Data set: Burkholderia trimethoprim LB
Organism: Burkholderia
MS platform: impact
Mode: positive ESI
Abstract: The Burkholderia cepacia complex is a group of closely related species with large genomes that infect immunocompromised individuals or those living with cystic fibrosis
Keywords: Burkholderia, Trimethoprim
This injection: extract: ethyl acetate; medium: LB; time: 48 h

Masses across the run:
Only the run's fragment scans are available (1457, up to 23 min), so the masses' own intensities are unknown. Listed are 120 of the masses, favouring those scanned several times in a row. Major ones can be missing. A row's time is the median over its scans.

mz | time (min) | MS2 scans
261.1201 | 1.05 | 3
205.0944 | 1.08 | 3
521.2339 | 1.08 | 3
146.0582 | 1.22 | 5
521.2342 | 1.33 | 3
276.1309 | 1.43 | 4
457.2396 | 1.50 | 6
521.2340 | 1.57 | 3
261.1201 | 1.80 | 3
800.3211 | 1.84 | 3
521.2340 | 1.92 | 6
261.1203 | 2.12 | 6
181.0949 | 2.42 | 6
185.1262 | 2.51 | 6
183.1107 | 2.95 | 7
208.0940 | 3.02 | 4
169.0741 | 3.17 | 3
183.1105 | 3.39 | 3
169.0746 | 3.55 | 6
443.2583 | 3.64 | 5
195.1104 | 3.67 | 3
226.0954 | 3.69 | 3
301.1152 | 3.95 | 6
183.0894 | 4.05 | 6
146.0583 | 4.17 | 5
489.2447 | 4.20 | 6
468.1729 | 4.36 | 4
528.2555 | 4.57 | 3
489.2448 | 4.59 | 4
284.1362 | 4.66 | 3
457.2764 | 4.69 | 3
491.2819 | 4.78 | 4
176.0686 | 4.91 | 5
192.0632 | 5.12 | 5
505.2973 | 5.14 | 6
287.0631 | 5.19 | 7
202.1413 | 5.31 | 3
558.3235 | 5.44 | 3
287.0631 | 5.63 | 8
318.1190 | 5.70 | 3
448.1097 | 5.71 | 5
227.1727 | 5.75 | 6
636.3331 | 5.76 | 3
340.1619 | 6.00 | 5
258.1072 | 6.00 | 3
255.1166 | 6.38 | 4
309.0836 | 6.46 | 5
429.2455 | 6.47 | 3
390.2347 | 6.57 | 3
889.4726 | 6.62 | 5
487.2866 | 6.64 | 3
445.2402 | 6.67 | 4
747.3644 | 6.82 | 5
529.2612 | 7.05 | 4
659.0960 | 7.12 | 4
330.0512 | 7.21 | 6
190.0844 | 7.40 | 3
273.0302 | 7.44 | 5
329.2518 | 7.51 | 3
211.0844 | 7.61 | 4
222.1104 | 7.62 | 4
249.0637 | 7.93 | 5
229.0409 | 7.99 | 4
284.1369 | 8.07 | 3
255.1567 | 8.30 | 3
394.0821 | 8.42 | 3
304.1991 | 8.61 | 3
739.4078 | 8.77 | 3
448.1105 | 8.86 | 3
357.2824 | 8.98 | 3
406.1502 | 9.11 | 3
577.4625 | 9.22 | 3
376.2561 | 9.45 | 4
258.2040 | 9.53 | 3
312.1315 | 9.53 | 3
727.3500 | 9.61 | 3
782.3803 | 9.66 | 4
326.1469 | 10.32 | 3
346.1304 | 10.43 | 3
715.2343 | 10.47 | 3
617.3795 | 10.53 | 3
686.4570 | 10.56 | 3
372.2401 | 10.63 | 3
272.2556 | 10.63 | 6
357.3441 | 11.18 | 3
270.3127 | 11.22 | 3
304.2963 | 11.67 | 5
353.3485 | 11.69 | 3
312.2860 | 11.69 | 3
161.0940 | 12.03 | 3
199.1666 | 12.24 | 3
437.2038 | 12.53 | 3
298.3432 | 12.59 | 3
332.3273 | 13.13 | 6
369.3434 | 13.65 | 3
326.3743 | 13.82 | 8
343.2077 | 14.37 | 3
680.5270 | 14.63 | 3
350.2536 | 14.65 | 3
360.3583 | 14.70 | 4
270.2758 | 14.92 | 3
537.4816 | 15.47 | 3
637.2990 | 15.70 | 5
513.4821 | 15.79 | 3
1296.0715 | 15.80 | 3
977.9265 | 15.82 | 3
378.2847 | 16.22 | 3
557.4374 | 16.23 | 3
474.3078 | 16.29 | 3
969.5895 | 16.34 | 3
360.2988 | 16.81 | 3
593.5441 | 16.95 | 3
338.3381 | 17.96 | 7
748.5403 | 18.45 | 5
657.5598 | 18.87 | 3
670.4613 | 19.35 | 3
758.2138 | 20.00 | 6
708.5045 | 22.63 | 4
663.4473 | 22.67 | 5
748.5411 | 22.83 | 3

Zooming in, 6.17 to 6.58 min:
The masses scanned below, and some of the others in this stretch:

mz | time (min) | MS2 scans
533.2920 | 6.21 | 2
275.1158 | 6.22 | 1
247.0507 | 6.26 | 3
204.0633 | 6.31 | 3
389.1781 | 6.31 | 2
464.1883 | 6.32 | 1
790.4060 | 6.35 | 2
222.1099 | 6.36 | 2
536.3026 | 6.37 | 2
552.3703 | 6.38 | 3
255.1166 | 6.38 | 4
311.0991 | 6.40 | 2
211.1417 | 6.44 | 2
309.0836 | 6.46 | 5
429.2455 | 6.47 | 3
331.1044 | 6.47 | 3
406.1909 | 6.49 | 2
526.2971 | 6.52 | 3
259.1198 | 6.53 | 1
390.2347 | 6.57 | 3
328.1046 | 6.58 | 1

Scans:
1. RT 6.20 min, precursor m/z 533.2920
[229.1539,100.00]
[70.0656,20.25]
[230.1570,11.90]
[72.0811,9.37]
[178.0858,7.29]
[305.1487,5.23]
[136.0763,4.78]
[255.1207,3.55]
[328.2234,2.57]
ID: Likely formula C27H40N4O7 ([M+H]+, ion C27H41N4O7+).
Peak formulas, by exact mass:
70.0656 C4H8N+
72.0811 C4H10N+
136.0763 C8H10NO+
178.0858 C10H12NO2+
229.1539 C11H21N2O3+
305.1487 C16H21N2O4+

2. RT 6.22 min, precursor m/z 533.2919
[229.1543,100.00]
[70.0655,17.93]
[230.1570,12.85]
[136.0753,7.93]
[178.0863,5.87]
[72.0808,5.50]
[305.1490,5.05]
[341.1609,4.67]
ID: Likely formula C27H40N4O7 ([M+H]+, ion C27H41N4O7+). Likely class: Carboxylic acids and derivatives.
Peak formulas, by exact mass:
70.0655 C4H8N+
72.0808 C4H10N+
136.0753 C8H10NO+
178.0863 C10H12NO2+
229.1543 C11H21N2O3+
305.1490 C16H21N2O4+

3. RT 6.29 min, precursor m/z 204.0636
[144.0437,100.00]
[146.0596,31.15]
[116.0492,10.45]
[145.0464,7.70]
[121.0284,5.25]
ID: Likely formula C11H9NO3 ([M+H]+, ion C11H10NO3+).
Possible structures for C11H9NO3 [M+H]+ (probability):
COC(=O)C(=O)c1c[nH]c2ccccc12: 12%
other: 88%
Peak formulas, by exact mass:
116.0492 C8H6N+ (C3H4O3 lost)
121.0284 C7H5O2+ (C4H5NO lost)
144.0437 C9H6NO+ (C2H4O2 lost)
146.0596 C9H8NO+ (C2H2O2 lost)

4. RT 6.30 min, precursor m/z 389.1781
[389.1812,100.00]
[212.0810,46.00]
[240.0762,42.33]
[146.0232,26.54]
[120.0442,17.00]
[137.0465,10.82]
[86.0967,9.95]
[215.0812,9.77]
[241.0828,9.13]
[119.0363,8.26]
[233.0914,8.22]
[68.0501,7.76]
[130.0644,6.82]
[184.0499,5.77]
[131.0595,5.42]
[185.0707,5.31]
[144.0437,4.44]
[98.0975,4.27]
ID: Likely formula C19H24N4O5 ([M+H]+, ion C19H25N4O5+).
Peak formulas, by exact mass:
68.0501 C4H6N+
86.0967 C5H12N+
119.0363 C7H5NO+•
120.0442 C7H6NO+
130.0644 C9H8N+
131.0595 C8H7N2+
137.0465 C5H5N4O+
144.0437 C9H6NO+
184.0499 C10H6N3O+
185.0707 C11H9N2O+
212.0810 C12H10N3O+
215.0812 C12H11N2O2+
233.0914 C12H13N2O3+
240.0762 C13H10N3O2+
241.0828 C10H13N2O5+
389.1812 C19H25N4O5+ (precursor)

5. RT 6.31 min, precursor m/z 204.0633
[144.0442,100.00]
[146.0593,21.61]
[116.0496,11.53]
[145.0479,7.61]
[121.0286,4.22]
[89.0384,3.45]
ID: Likely formula C11H9NO3 ([M+H]+, ion C11H10NO3+).
Possible structures for C11H9NO3 [M+H]+ (probability):
COC(=O)C(=O)c1c[nH]c2ccccc12: 12%
other: 88%
Peak formulas, by exact mass:
116.0496 C8H6N+ (C3H4O3 lost)
121.0286 C7H5O2+ (C4H5NO lost)
144.0442 C9H6NO+ (C2H4O2 lost)
146.0593 C9H8NO+ (C2H2O2 lost)

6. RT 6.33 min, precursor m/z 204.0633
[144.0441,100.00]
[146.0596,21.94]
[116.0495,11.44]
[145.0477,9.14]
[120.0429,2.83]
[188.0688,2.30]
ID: Ion formula C11H10NO3+; adduct and structure open.
Peak formulas, by exact mass:
116.0495 C8H6N+ (C3H4O3 lost)
144.0441 C9H6NO+ (C2H4O2 lost)
146.0596 C9H8NO+ (C2H2O2 lost)

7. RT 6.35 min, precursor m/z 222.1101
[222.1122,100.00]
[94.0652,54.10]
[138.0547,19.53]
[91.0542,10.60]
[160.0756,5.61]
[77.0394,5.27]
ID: Likely formula C12H15NO3 ([M+H]+, ion C12H16NO3+). Likely class: Benzene and substituted derivatives.
Peak formulas, by exact mass:
77.0394 C6H5+
91.0542 C7H7+
94.0652 C6H8N+
138.0547 C7H8NO2+ (C5H8O lost)
160.0756 C10H10NO+ (C2H6O2 lost)
222.1122 C12H16NO3+ (precursor)

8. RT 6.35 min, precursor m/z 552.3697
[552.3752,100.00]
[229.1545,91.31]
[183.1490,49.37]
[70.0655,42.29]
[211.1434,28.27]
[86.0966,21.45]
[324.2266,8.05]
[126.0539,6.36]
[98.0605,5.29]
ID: Likely formula C28H49N5O6 ([M+H]+, ion C28H50N5O6+). Likely class: Carboxylic acids and derivatives.
Possible structures for C28H49N5O6 [M+H]+ (probability):
CC(C)CC(N)C(=O)N1CCCC1C(=O)NC(CC(C)C)C(=O)N1CCCC1C(=O)NC(CC(C)C)C(=O)O: 33%
CCC(C)C(N)C(=O)N1CCCC1C(=O)NC(C(=O)N1CCCC1C(=O)NC(C(=O)O)C(C)CC)C(C)CC (in silico): 10%
other: 57%
Peak formulas, by exact mass:
70.0655 C4H8N+
86.0966 C5H12N+
98.0605 C5H8NO+
126.0539 C6H8NO2+
183.1490 C10H19N2O+
211.1434 C11H19N2O2+
229.1545 C11H21N2O3+
324.2266 C17H30N3O3+
552.3752 C28H50N5O6+ (precursor)

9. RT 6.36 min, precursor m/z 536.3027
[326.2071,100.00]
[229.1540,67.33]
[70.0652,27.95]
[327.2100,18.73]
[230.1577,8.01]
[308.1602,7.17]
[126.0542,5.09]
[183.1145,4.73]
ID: Likely formula C26H41N5O7 ([M+H]+, ion C26H42N5O7+).
Possible structures for C26H41N5O7 [M+H]+ (probability):
CC(C)CC(NC(=O)C1CCCN1C(=O)C1CCCN1C(=O)C(NC(=O)C1CCC(=O)N1)C(C)C)C(=O)O (in silico): 8%
CCC(C)C(NC(=O)C1CCCN1C(=O)C1CCCN1C(=O)C(NC(=O)C1CCC(=O)N1)C(C)C)C(=O)O (in silico): 5%
other: 87%
Peak formulas, by exact mass:
70.0652 C4H8N+
126.0542 C6H8NO2+
229.1540 C11H21N2O3+
308.1602 C15H22N3O4+
326.2071 C16H28N3O4+

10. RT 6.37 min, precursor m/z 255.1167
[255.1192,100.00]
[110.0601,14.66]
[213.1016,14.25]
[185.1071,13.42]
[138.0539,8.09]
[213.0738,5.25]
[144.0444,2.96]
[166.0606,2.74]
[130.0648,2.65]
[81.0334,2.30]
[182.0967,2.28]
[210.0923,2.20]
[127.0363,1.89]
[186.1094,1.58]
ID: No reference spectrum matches. No formula scored well. Low-mass fragments fit 110.0601 C6H8NO+.

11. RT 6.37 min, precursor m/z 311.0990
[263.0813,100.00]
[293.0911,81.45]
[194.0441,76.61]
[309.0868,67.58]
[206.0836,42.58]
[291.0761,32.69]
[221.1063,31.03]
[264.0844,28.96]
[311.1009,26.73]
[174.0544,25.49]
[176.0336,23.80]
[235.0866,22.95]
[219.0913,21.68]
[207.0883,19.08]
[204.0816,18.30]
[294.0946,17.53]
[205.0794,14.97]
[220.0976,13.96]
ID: Likely formula C17H14N2O4 ([M+H]+, ion C17H15N2O4+).
Peak formulas, by exact mass:
174.0544 C10H8NO2+
176.0336 C9H6NO3+
194.0441 C9H8NO4+
204.0816 C15H10N+
206.0836 C14H10N2+•
219.0913 C15H11N2+ (C2H4O4 lost)
221.1063 C15H13N2+ (C2H2O4 lost)
235.0866 C15H11N2O+ (C2H4O3 lost)
263.0813 C16H11N2O2+ (CH4O2 lost)
293.0911 C17H13N2O3+ (H2O lost)
311.1009 C17H15N2O4+ (precursor)

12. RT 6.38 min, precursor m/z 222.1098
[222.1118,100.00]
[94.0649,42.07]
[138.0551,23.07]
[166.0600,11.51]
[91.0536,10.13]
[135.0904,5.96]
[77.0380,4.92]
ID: Likely formula C12H15NO3 ([M+H]+, ion C12H16NO3+).
Peak formulas, by exact mass:
77.0380 C6H5+
91.0536 C7H7+
94.0649 C6H8N+
138.0551 C7H8NO2+ (C5H8O lost)
222.1118 C12H16NO3+ (precursor)

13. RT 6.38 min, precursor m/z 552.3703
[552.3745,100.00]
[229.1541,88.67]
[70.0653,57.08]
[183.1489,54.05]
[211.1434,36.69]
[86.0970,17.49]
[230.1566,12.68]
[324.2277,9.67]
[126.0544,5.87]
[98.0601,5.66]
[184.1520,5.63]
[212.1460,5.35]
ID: Likely formula C28H49N5O6 ([M+H]+, ion C28H50N5O6+).
Possible structures for C28H49N5O6 [M+H]+ (probability):
CC(C)CC(N)C(=O)N1CCCC1C(=O)NC(CC(C)C)C(=O)N1CCCC1C(=O)NC(CC(C)C)C(=O)O: 23%
CCC(C)C(N)C(=O)N1CCCC1C(=O)NC(C(=O)N1CCCC1C(=O)NC(C(=O)O)C(C)CC)C(C)CC (in silico): 8%
other: 69%
Peak formulas, by exact mass:
70.0653 C4H8N+
86.0970 C5H12N+
98.0601 C5H8NO+
126.0544 C6H8NO2+
183.1489 C10H19N2O+
211.1434 C11H19N2O2+
229.1541 C11H21N2O3+
324.2277 C17H30N3O3+
552.3745 C28H50N5O6+ (precursor)

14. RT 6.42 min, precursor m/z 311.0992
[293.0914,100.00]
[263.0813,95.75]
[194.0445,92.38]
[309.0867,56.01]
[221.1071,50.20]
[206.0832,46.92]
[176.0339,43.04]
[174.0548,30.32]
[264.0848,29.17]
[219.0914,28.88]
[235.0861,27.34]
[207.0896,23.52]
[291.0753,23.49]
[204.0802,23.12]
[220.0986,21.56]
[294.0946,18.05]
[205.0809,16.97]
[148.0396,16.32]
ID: Likely formula C17H14N2O4 ([M+H]+, ion C17H15N2O4+).
Peak formulas, by exact mass:
148.0396 C8H6NO2+
174.0548 C10H8NO2+
176.0339 C9H6NO3+
194.0445 C9H8NO4+
204.0802 C15H10N+
206.0832 C14H10N2+•
219.0914 C15H11N2+ (C2H4O4 lost)
220.0986 C15H12N2+•
221.1071 C15H13N2+ (C2H2O4 lost)
235.0861 C15H11N2O+ (C2H4O3 lost)
263.0813 C16H11N2O2+ (CH4O2 lost)
293.0914 C17H13N2O3+ (H2O lost)

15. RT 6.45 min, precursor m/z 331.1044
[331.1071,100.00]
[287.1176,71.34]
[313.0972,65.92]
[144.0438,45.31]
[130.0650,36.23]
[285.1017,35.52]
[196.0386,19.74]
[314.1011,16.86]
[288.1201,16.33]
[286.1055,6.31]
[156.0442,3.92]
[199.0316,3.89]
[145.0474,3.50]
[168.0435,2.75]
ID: Likely formula C20H14N2O3 ([M+H]+, ion C20H15N2O3+).
Peak formulas, by exact mass:
130.0650 C9H8N+
144.0438 C9H6NO+
156.0442 C10H6NO+
285.1017 C19H13N2O+ (CH2O2 lost)
287.1176 C19H15N2O+ (CO2 lost)
313.0972 C20H13N2O2+ (H2O lost)
331.1071 C20H15N2O3+ (precursor)

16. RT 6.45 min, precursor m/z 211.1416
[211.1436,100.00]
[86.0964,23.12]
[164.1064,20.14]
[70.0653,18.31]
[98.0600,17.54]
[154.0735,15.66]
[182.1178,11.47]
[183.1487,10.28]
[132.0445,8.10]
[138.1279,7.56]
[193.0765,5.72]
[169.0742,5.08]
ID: Cyclo(proline-leucine), CC(C)CC1NC(=O)C2CCCN2C1=O or a close isomer (C11H18N2O2, [M+H]+). Likely class: Carboxylic acids and derivatives.
Possible structures for C11H18N2O2 [M+H]+ (probability):
Cyclo(proline-leucine), CC(C)CC1NC(=O)C2CCCN2C1=O: 44%
other: 56%
Peak formulas, by exact mass:
70.0653 C4H8N+
86.0964 C5H12N+
98.0600 C5H8NO+
138.1279 C9H16N+ (C2H3NO2 lost)
154.0735 C7H10N2O2+•
164.1064 C10H14NO+ (CH5NO lost)
182.1178 C10H16NO2+ (CH3N lost)
183.1487 C10H19N2O+ (CO lost)
211.1436 C11H19N2O2+ (precursor)

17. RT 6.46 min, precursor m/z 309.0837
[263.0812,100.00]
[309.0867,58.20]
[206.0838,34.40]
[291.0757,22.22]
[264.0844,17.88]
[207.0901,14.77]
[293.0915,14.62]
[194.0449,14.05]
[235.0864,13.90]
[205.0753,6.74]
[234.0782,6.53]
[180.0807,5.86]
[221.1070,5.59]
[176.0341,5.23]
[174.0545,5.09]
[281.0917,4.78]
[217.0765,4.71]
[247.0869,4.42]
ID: Likely Flazin, O=C(O)c1cc2c([nH]c3ccccc32)c(-c2ccc(CO)o2)n1 (C17H12N2O4, [M+H]+).
Possible structures for C17H12N2O4 [M+H]+ (probability):
Flazin, O=C(O)c1cc2c([nH]c3ccccc32)c(-c2ccc(CO)o2)n1: 79%
other: 21%
Peak formulas, by exact mass:
174.0545 C10H8NO2+
176.0341 C9H6NO3+
180.0807 C13H10N+
194.0449 C9H8NO4+
205.0753 C14H9N2+
206.0838 C14H10N2+•
217.0765 C15H9N2+ (C2H4O4 lost)
221.1070 C15H13N2+ (C2O4 lost)
235.0864 C15H11N2O+ (C2H2O3 lost)
247.0869 C16H11N2O+ (CH2O3 lost)
263.0812 C16H11N2O2+ (CH2O2 lost)
281.0917 C16H13N2O3+ (CO lost)
291.0757 C17H11N2O3+ (H2O lost)
309.0867 C17H13N2O4+ (precursor)

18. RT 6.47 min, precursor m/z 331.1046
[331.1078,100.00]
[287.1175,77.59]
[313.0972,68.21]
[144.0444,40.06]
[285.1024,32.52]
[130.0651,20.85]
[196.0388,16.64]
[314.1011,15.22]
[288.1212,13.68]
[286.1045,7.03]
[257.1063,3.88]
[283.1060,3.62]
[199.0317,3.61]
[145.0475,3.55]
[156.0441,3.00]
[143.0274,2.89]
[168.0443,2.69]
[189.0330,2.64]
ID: Likely formula C20H14N2O3 ([M+H]+, ion C20H15N2O3+).
Peak formulas, by exact mass:
130.0651 C9H8N+
144.0444 C9H6NO+
257.1063 C18H13N2+ (C2H2O3 lost)
285.1024 C19H13N2O+ (CH2O2 lost)
287.1175 C19H15N2O+ (CO2 lost)
313.0972 C20H13N2O2+ (H2O lost)
331.1078 C20H15N2O3+ (precursor)

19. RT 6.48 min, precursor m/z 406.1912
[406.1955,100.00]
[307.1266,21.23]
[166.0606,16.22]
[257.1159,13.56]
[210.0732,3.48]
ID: Likely formula C18H29N3O6 ([M+Na]+, ion C18H29N3NaO6+). A better scan would help confirm this.
Peak formulas, by exact mass:
166.0606 C7H8N3O2+
210.0732 C8H13NNaO4+
307.1266 C13H20N2NaO5+ (C5H9NO lost)
406.1955 C18H29N3NaO6+ (precursor)

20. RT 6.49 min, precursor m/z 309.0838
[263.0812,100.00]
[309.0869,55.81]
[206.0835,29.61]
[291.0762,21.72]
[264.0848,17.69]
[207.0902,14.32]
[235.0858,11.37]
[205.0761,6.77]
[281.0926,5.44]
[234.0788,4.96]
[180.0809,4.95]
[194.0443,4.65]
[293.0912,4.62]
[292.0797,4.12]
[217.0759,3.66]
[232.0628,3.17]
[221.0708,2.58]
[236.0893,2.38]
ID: Likely Flazin, O=C(O)c1cc2c([nH]c3ccccc32)c(-c2ccc(CO)o2)n1 (C17H12N2O4, [M+H]+).
Possible structures for C17H12N2O4 [M+H]+ (probability):
Flazin, O=C(O)c1cc2c([nH]c3ccccc32)c(-c2ccc(CO)o2)n1: 80%
other: 20%
Peak formulas, by exact mass:
180.0809 C13H10N+
194.0443 C9H8NO4+
205.0761 C14H9N2+
206.0835 C14H10N2+•
235.0858 C15H11N2O+ (C2H2O3 lost)
263.0812 C16H11N2O2+ (CH2O2 lost)
281.0926 C16H13N2O3+ (CO lost)
291.0762 C17H11N2O3+ (H2O lost)
309.0869 C17H13N2O4+ (precursor)

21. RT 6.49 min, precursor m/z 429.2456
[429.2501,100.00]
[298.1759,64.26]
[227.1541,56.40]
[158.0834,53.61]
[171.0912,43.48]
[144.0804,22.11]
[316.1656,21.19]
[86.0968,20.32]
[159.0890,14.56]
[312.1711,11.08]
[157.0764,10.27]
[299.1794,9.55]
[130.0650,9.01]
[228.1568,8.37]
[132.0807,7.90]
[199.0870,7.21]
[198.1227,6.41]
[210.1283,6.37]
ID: Likely formula C23H32N4O4 ([M+H]+, ion C23H33N4O4+).
Peak formulas, by exact mass:
86.0968 C5H12N+
130.0650 C9H8N+
132.0807 C9H10N+
144.0804 C10H10N+
157.0764 C10H9N2+
158.0834 C10H10N2+•
171.0912 C11H11N2+
198.1227 C9H16N3O2+
199.0870 C12H11N2O+
210.1283 C15H16N+
227.1541 C15H19N2+
298.1759 C14H24N3O4+
312.1711 C18H22N3O2+
316.1656 C17H22N3O3+
429.2501 C23H33N4O4+ (precursor)

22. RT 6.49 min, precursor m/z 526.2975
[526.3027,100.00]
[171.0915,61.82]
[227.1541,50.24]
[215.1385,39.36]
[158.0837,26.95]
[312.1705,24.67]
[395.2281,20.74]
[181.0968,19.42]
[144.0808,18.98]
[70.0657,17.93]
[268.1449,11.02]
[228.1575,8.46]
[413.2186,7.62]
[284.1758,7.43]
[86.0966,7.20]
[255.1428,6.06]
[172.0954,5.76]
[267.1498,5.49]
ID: Tentative composition C28H40N5O5+.
Possible structures for C28H39N5O5 [M+H]+ (probability):
CC(C)CC1NC(C(=O)NCC(=O)N2CCCC2C(=O)NC(C(=O)O)C(C)C)Cc2c[nH]c3cccc1c23 (in silico): 11%
other: 89%
Peak formulas, by exact mass:
70.0657 C4H8N+
86.0966 C5H12N+
144.0808 C10H10N+
158.0837 C10H10N2+•
171.0915 C11H11N2+
181.0968 C9H13N2O2+
215.1385 C10H19N2O3+
227.1541 C15H19N2+
267.1498 C17H19N2O+
268.1449 C16H18N3O+
284.1758 C17H22N3O+
312.1705 C18H22N3O2+
395.2281 C19H31N4O5+
413.2186 C22H29N4O4+
526.3027 C28H40N5O5+ (precursor)

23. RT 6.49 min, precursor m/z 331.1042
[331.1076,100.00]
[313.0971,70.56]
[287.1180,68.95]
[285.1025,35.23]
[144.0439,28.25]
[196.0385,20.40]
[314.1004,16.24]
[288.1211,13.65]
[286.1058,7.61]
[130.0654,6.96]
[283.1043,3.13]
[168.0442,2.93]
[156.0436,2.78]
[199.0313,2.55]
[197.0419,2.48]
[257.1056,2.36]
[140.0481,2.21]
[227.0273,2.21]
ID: Likely formula C20H14N2O3 ([M+H]+, ion C20H15N2O3+).
Peak formulas, by exact mass:
130.0654 C9H8N+
144.0439 C9H6NO+
168.0442 C11H6NO+
285.1025 C19H13N2O+ (CH2O2 lost)
287.1180 C19H15N2O+ (CO2 lost)
313.0971 C20H13N2O2+ (H2O lost)
331.1076 C20H15N2O3+ (precursor)

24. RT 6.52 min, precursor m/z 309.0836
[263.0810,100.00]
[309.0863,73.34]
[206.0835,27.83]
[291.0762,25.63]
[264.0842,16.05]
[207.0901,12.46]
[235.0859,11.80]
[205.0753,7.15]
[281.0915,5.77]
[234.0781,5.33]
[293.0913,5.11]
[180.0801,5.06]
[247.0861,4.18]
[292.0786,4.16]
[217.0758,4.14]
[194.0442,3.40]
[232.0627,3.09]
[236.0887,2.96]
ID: Likely Flazin, O=C(O)c1cc2c([nH]c3ccccc32)c(-c2ccc(CO)o2)n1 (C17H12N2O4, [M+H]+). Likely class: Harmala alkaloids.
Possible structures for C17H12N2O4 [M+H]+ (probability):
Flazin, O=C(O)c1cc2c([nH]c3ccccc32)c(-c2ccc(CO)o2)n1: 80%
other: 20%
Peak formulas, by exact mass:
180.0801 C13H10N+
205.0753 C14H9N2+
206.0835 C14H10N2+•
217.0758 C15H9N2+ (C2H4O4 lost)
235.0859 C15H11N2O+ (C2H2O3 lost)
247.0861 C16H11N2O+ (CH2O3 lost)
263.0810 C16H11N2O2+ (CH2O2 lost)
281.0915 C16H13N2O3+ (CO lost)
291.0762 C17H11N2O3+ (H2O lost)
309.0863 C17H13N2O4+ (precursor)

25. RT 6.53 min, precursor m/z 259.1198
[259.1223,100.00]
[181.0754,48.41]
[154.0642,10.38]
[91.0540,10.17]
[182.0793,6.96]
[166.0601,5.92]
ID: Likely formula C18H14N2 ([M+H]+, ion C18H15N2+).
Possible structures for C18H14N2 [M+H]+ (probability):
1-benzyl-9H-pyrido[3,4-b]indole, c1ccc(Cc2nccc3c2[nH]c2ccccc23)cc1: 16%
Marinoquinoline C, c1ccc(Cc2nc3ccccc3c3cc[nH]c23)cc1: 7%
other: 77%
Peak formulas, by exact mass:
91.0540 C7H7+
154.0642 C11H8N+
181.0754 C12H9N2+ (C6H6 lost)
259.1223 C18H15N2+ (precursor)

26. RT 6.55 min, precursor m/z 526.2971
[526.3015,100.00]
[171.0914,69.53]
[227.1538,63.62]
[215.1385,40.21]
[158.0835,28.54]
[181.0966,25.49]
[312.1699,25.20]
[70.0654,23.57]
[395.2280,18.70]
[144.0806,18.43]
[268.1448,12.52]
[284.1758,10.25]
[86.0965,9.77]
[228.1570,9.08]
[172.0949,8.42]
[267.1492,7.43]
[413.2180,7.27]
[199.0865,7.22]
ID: Tentative composition C28H40N5O5+.
Possible structures for C28H39N5O5 [M+H]+ (probability):
CC(C)CC1NC(C(=O)NCC(=O)N2CCCC2C(=O)NC(C(=O)O)C(C)C)Cc2c[nH]c3cccc1c23 (in silico): 11%
other: 89%
Peak formulas, by exact mass:
70.0654 C4H8N+
86.0965 C5H12N+
144.0806 C10H10N+
158.0835 C10H10N2+•
171.0914 C11H11N2+
181.0966 C9H13N2O2+
199.0865 C12H11N2O+
215.1385 C10H19N2O3+
227.1538 C15H19N2+
267.1492 C17H19N2O+
268.1448 C16H18N3O+
284.1758 C17H22N3O+
312.1699 C18H22N3O2+
395.2280 C19H31N4O5+
413.2180 C22H29N4O4+
526.3015 C28H40N5O5+ (precursor)

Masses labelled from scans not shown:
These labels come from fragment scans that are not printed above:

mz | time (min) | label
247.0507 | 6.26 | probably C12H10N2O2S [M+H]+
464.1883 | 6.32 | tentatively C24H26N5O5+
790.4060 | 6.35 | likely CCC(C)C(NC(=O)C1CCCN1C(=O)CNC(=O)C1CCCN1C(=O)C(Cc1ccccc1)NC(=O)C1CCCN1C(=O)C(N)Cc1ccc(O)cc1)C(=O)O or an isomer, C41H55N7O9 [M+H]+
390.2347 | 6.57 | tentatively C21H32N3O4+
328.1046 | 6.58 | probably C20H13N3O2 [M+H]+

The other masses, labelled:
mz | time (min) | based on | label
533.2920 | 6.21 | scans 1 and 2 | probably C27H40N4O7 [M+H]+
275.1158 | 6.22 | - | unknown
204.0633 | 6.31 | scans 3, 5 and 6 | probably C11H9NO3 [M+H]+
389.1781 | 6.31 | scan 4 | probably C19H24N4O5 [M+H]+
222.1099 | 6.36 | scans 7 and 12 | probably C12H15NO3 [M+H]+
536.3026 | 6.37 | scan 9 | probably C26H41N5O7 [M+H]+
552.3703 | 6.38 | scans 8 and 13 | probably C28H49N5O6 [M+H]+
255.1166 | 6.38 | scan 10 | unknown
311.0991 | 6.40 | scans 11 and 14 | probably C17H14N2O4 [M+H]+
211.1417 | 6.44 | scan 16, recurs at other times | Cyclo(proline-leucine) or an isomer, C11H18N2O2 [M+H]+ (perhaps background, or a peak's tail)
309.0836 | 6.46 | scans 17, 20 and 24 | likely Flazin, C17H12N2O4 [M+H]+
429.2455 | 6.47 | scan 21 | probably C23H32N4O4 [M+H]+
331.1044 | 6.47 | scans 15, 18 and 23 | probably C20H14N2O3 [M+H]+
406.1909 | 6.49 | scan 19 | probably C18H29N3O6 [M+Na]+
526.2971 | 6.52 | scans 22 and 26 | tentatively C28H40N5O5+
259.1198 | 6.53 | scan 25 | probably C18H14N2 [M+H]+